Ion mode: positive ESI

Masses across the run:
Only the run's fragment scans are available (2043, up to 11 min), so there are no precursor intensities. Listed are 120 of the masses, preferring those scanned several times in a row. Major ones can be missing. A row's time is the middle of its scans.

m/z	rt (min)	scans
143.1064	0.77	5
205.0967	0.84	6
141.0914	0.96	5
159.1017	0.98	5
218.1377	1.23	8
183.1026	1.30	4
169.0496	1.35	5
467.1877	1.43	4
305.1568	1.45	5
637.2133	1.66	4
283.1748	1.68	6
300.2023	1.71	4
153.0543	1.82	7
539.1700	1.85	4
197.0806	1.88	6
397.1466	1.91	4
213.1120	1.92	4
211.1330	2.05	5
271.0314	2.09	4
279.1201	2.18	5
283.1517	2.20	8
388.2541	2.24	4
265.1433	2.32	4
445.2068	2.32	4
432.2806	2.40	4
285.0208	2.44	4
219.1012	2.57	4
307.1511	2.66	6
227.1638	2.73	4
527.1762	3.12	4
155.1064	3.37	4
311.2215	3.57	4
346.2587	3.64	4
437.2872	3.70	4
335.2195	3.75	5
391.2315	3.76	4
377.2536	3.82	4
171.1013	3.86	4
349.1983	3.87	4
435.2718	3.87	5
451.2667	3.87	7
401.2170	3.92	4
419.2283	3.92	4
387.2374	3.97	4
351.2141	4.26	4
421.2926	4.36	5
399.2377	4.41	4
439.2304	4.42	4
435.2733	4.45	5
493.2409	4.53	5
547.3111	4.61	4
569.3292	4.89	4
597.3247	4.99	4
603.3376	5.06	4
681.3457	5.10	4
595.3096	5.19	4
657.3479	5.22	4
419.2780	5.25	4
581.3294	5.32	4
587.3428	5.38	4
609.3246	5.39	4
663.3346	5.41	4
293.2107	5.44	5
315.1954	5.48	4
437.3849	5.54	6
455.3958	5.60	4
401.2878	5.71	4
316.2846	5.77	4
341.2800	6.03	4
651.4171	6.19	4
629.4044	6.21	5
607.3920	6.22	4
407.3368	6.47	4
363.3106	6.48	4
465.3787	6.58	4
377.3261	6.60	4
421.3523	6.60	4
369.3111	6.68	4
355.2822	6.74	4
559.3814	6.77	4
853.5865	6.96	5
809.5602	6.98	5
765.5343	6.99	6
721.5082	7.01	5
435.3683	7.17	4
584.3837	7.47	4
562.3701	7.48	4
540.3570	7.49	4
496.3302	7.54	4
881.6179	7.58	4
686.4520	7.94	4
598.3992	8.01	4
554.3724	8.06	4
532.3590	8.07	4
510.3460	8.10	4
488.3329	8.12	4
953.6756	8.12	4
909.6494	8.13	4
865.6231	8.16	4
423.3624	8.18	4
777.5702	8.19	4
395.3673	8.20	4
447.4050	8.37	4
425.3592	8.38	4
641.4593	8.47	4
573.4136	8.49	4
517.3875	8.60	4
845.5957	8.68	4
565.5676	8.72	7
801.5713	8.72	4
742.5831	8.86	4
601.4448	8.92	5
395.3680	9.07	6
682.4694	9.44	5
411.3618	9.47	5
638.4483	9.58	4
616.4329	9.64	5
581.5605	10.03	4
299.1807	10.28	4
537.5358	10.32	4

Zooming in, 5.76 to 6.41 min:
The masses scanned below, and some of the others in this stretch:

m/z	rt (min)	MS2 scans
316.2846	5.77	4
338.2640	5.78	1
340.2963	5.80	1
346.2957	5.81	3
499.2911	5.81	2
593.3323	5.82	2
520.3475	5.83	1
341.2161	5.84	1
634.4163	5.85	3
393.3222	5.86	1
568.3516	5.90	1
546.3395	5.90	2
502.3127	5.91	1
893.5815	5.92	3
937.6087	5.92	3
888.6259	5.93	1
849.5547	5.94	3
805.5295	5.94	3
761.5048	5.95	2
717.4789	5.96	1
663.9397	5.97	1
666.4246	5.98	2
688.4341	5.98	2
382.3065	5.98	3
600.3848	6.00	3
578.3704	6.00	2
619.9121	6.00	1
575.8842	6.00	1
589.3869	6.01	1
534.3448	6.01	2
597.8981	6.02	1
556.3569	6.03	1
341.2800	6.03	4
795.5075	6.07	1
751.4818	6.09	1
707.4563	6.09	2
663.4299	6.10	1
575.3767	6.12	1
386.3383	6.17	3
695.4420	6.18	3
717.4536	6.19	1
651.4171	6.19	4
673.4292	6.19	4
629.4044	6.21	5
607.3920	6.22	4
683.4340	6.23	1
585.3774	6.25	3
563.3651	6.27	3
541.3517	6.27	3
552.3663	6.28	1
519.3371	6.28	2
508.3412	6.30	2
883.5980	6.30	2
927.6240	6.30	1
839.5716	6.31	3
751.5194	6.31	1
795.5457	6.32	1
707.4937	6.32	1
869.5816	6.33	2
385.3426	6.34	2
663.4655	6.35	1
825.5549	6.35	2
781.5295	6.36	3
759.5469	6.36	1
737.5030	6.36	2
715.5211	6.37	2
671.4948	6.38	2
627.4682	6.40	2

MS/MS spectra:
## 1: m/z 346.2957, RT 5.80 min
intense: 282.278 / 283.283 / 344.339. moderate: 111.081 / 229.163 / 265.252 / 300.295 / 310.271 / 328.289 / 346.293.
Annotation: Tentative composition C19H40NO4+.

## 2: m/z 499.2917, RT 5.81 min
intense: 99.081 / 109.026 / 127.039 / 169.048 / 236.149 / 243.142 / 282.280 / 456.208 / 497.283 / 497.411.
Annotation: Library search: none. No confident formula. Small ions: 127.039 C6H7O3+, 99.081 C6H11O+.

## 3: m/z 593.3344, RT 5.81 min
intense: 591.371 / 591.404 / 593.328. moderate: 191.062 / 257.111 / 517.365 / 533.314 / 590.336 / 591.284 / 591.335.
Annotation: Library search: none. No confident formula. Neutral losses: C2H4O2 to 533.314.

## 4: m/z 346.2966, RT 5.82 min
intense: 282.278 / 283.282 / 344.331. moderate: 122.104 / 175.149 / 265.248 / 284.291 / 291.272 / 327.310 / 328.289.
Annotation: Ion formula C19H40NO4+; adduct and structure open. This scan alone may not settle the call.

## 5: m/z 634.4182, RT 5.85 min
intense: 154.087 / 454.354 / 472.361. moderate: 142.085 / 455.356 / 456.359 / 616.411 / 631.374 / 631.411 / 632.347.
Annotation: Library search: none. No confident formula. Neutral losses: C6H12O6 to 454.354.

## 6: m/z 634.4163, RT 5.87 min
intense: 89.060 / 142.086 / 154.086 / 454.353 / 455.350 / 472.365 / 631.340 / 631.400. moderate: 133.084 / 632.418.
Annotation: Tentative composition C32H60NO11+.

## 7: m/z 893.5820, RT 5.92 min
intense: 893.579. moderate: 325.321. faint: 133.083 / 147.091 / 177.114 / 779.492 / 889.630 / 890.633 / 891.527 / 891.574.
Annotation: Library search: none. No confident formula. Small ions: 147.091 C9H11N2+.

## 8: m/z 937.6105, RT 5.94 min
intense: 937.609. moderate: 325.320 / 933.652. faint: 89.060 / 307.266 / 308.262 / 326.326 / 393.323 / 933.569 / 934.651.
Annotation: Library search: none. No confident formula. Small ions: 89.060 C4H9O2+. Commonly read as 89.060 (polyethylene glycol unit), though other structures fit.

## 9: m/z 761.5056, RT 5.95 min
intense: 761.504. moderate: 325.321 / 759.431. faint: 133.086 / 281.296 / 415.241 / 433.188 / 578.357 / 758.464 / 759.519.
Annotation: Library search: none. No confident formula.

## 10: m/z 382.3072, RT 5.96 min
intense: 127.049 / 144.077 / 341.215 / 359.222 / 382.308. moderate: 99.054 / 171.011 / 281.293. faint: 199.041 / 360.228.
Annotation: Tentative composition C21H40N3O3+. This scan alone may not settle the call. Estimated probability 0.81.
Annotated peaks: 99.054 C4H7N2O+; 127.049 C5H7N2O2+; 144.077 C5H10N3O2+; 281.293 C18H37N2+; 382.308 precursor

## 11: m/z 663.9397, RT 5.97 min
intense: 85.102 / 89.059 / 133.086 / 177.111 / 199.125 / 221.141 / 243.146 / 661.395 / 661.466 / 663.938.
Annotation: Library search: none. No confident formula. Small ions: 133.086 C6H13O3+, 89.059 C4H9O2+. Commonly read as 133.086 (polyethylene glycol unit), 89.059 (polyethylene glycol unit), though other structures fit.

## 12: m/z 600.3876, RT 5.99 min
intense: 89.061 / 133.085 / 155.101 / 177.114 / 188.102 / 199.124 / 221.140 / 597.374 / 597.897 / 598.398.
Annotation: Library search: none. No confident formula.

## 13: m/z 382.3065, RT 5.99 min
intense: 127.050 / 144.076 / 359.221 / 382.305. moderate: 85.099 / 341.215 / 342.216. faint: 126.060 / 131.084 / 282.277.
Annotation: Tentative composition C21H40N3O3+. This scan alone may not settle the call. Estimated probability 0.79.
Annotated peaks: 127.050 C5H7N2O2+; 144.076 C5H10N3O2+; 382.305 precursor

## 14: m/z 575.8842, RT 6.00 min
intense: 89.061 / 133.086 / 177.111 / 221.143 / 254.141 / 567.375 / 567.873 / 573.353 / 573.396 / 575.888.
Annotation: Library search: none. No confident formula. Small ions: 133.086 C6H13O3+. Commonly read as 133.086 (polyethylene glycol unit), though other structures fit.

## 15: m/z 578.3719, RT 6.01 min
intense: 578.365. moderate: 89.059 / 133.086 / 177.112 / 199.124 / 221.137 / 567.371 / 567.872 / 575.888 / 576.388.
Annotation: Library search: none. No confident formula. Small ions: 133.086 C6H13O3+, 89.059 C4H9O2+. Commonly read as 133.086 (polyethylene glycol unit), 89.059 (polyethylene glycol unit), though other structures fit.

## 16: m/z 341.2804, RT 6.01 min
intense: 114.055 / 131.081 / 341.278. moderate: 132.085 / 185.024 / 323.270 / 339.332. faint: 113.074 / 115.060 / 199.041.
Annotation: Likely formula C19H36N2O3 ([M+H]+, ion C19H37N2O3+). This scan alone may not settle the call. Estimated probability 0.75.
Annotated peaks: 114.055 C5H8NO2+; 131.081 C5H11N2O2+; 323.270 C19H35N2O2+ (H2O lost); 341.278 precursor

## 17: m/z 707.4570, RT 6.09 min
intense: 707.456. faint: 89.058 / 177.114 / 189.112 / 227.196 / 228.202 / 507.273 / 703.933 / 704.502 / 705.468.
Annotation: Tentative composition C34H68NaO13+. This scan alone may not settle the call.

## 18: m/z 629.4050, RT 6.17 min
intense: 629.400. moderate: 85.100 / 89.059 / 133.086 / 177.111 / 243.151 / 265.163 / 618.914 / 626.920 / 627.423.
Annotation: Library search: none. No confident formula. Small ions: 133.086 C6H13O3+, 89.059 C4H9O2+. Commonly read as 133.086 (polyethylene glycol unit), 89.059 (polyethylene glycol unit), though other structures fit.

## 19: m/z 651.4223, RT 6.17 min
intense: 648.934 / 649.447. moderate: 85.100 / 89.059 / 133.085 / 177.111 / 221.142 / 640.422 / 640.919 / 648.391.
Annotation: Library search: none. No confident formula. Small ions: 89.059 C4H9O2+, 85.100 C6H13+. Commonly read as 89.059 (polyethylene glycol unit), though other structures fit.

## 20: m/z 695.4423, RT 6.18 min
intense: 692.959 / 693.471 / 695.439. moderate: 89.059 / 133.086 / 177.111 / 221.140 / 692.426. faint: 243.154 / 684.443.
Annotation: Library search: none. No confident formula. Small ions: 133.086 C6H13O3+, 89.059 C4H9O2+.

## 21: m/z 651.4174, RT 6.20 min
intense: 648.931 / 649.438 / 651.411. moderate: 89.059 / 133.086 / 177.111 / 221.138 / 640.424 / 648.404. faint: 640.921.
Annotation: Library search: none. No confident formula. Small ions: 133.086 C6H13O3+, 89.059 C4H9O2+. Commonly read as 133.086 (polyethylene glycol unit), 89.059 (polyethylene glycol unit), though other structures fit.

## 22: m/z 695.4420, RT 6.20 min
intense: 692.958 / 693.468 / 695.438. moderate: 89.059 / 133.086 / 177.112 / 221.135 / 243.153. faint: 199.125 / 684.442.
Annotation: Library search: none. No confident formula. Small ions: 133.086 C6H13O3+, 89.059 C4H9O2+. Commonly read as 133.086 (polyethylene glycol unit), though other structures fit.

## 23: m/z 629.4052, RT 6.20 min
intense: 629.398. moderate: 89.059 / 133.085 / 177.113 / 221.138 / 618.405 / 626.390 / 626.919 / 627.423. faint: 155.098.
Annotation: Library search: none. No confident formula. Small ions: 89.059 C4H9O2+. Commonly read as 89.059 (polyethylene glycol unit), though other structures fit.

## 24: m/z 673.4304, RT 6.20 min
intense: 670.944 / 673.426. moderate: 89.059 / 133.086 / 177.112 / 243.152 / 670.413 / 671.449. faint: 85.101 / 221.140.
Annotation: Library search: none. No confident formula. Small ions: 133.086 C6H13O3+, 89.059 C4H9O2+, 85.101 C6H13+. Commonly read as 133.086 (polyethylene glycol unit), 89.059 (polyethylene glycol unit), though other structures fit.

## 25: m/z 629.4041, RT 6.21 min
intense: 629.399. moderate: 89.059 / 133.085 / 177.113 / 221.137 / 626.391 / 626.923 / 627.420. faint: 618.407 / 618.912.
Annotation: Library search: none. No confident formula. Small ions: 89.059 C4H9O2+. Commonly read as 89.059 (polyethylene glycol unit), though other structures fit.

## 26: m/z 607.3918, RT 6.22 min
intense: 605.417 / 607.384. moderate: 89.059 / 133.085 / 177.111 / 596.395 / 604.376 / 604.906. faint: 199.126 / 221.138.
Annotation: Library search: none. No confident formula. Small ions: 89.059 C4H9O2+. Commonly read as 89.059 (polyethylene glycol unit), though other structures fit.

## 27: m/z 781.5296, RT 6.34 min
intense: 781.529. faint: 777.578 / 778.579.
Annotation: Tentative composition C38H78NaO14+. Another ion of the same compound would help confirm this.

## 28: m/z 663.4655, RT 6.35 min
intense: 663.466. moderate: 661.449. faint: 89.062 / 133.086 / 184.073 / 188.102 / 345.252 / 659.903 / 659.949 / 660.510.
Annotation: Ion formula C33H68NaO11+; adduct and structure open. Another ion of the same compound would help confirm this.

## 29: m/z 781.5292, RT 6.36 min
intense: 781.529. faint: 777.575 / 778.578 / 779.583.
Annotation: Tentative composition C38H78NaO14+. Another ion of the same compound would help confirm this.

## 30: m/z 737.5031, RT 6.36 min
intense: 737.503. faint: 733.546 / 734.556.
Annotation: Tentative composition C36H74NaO13+. This scan alone may not settle the call.

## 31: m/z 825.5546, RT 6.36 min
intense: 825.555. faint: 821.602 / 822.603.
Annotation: Tentative composition C40H82NaO15+. Another ion of the same compound would help confirm this.

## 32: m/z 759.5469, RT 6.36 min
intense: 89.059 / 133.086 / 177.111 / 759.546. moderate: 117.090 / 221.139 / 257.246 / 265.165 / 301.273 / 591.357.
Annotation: Tentatively CCCCCCCCCCCCOCCOCCOCCOCCOCCOCCOCCOCCOCCOCCOCCOCCOCCO or a related isomer (C38H78O14, [M+H]+). Estimated probability 0.51.
Annotated peaks: 89.059 C4H9O2+; 117.090 C6H13O2+; 133.086 C6H13O3+; 177.111 C8H17O4+; 221.139 C10H21O5+; 265.165 C12H25O6+; 301.273 C18H37O3+; 591.357 C26H55O14+; 759.546 precursor
Possible structures for C38H78O14 [M+H]+ (probability): CCCCCCCCCCCCOCCOCCOCCOCCOCCOCCOCCOCCOCCOCCOCCOCCOCCO (0.38); other (0.62)

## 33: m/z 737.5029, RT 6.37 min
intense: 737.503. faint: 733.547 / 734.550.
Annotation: Tentative composition C36H74NaO13+. This scan alone may not settle the call.

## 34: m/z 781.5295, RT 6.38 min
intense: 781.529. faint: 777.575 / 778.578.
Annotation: Elutes with scan 32, and together they fit one molecule, C38H78O14, as [M+H]+ there and [M+Na]+ here. So this ion is probably C38H78NaO14+.

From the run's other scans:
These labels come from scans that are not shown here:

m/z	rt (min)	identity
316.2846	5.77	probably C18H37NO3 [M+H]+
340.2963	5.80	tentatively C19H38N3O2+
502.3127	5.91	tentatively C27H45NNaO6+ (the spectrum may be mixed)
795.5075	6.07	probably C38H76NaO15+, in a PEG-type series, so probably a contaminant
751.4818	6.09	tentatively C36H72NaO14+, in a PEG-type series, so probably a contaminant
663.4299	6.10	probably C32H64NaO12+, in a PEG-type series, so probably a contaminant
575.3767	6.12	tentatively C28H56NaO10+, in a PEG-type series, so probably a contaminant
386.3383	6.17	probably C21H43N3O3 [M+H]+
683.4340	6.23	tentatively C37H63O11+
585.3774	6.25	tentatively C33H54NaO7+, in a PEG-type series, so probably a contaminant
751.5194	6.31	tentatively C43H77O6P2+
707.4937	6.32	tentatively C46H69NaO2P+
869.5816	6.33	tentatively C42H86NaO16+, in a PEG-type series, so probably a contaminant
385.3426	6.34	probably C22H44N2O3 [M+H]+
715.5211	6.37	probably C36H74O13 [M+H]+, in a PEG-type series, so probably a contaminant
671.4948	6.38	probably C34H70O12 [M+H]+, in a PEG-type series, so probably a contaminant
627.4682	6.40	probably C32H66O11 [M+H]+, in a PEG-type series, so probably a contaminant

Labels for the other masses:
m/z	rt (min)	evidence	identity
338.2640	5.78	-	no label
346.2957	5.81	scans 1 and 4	tentatively C19H40NO4+
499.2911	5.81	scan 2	no label
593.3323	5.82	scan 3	no label
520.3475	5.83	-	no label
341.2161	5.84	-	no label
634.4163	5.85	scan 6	tentatively C32H60NO11+
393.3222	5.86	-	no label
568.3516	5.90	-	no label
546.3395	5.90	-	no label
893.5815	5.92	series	probably a PEG-type polymer or detergent, one of a series 44.026 Da apart in neutral mass
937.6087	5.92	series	probably a PEG-type polymer or detergent, one of a series 44.026 Da apart in neutral mass
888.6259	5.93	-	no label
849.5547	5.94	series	probably a PEG-type polymer or detergent, one of a series 44.026 Da apart in neutral mass
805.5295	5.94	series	probably a PEG-type polymer or detergent, one of a series 44.026 Da apart in neutral mass
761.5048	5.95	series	probably a PEG-type polymer or detergent, one of a series 44.026 Da apart in neutral mass
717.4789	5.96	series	probably a PEG-type polymer or detergent, one of a series 44.026 Da apart in neutral mass
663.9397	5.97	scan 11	no label
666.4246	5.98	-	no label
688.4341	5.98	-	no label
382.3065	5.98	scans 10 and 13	tentatively C21H40N3O3+
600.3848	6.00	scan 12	no label
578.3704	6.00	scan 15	no label
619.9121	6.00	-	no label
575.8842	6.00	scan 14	no label
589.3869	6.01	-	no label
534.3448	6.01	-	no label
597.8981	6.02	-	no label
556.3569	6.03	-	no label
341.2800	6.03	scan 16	probably C19H36N2O3 [M+H]+
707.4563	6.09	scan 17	tentatively C34H68NaO13+, in a PEG-type series, so probably a contaminant
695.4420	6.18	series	probably a PEG-type polymer or detergent, one of a series 44.026 Da apart in neutral mass
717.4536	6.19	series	probably a PEG-type polymer or detergent, one of a series 44.026 Da apart in neutral mass
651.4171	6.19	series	probably a PEG-type polymer or detergent, one of a series 44.026 Da apart in neutral mass
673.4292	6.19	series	probably a PEG-type polymer or detergent, one of a series 44.026 Da apart in neutral mass
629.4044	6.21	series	probably a PEG-type polymer or detergent, one of a series 44.026 Da apart in neutral mass
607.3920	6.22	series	probably a PEG-type polymer or detergent, one of a series 44.026 Da apart in neutral mass
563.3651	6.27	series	probably a PEG-type polymer or detergent, one of a series 44.026 Da apart in neutral mass
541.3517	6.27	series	probably a PEG-type polymer or detergent, one of a series 44.026 Da apart in neutral mass
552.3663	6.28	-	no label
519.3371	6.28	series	probably a PEG-type polymer or detergent, one of a series 44.026 Da apart in neutral mass
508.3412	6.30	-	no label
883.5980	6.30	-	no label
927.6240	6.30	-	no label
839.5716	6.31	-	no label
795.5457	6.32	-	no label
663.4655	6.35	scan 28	probably C33H68NaO11+
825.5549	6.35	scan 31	tentatively C40H82NaO15+, in a PEG-type series, so probably a contaminant
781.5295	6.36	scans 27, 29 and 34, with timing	probably [M+Na]+ of the molecule that gives 759.5469 (C38H78O14), usually a lab contaminant
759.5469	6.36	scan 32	tentatively CCCCCCCCCCCCOCCOCCOCCOCCOCCOCCOCCOCCOCCOCCOCCOCCOCCO or an isomer, C38H78O14 [M+H]+, usually a lab contaminant
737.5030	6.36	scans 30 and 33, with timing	probably [M+Na]+ of the molecule that gives 715.5211 (C36H74O13), in a PEG-type series, so probably a contaminant

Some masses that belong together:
- At 6.36 min, 2 masses probably come from one molecule, tentatively CCCCCCCCCCCCOCCOCCOCCOCCOCCOCCOCCOCCOCCOCCOCCOCCOCCO or an isomer (C38H78O14), usually a lab contaminant: 759.5469 [M+H]+ and 781.5295 [M+Na]+.
- At 6.37 min, 2 masses probably come from one molecule, C36H74O13, in a PEG-type series, so probably a contaminant: 715.5211 [M+H]+ and 737.5030 [M+Na]+.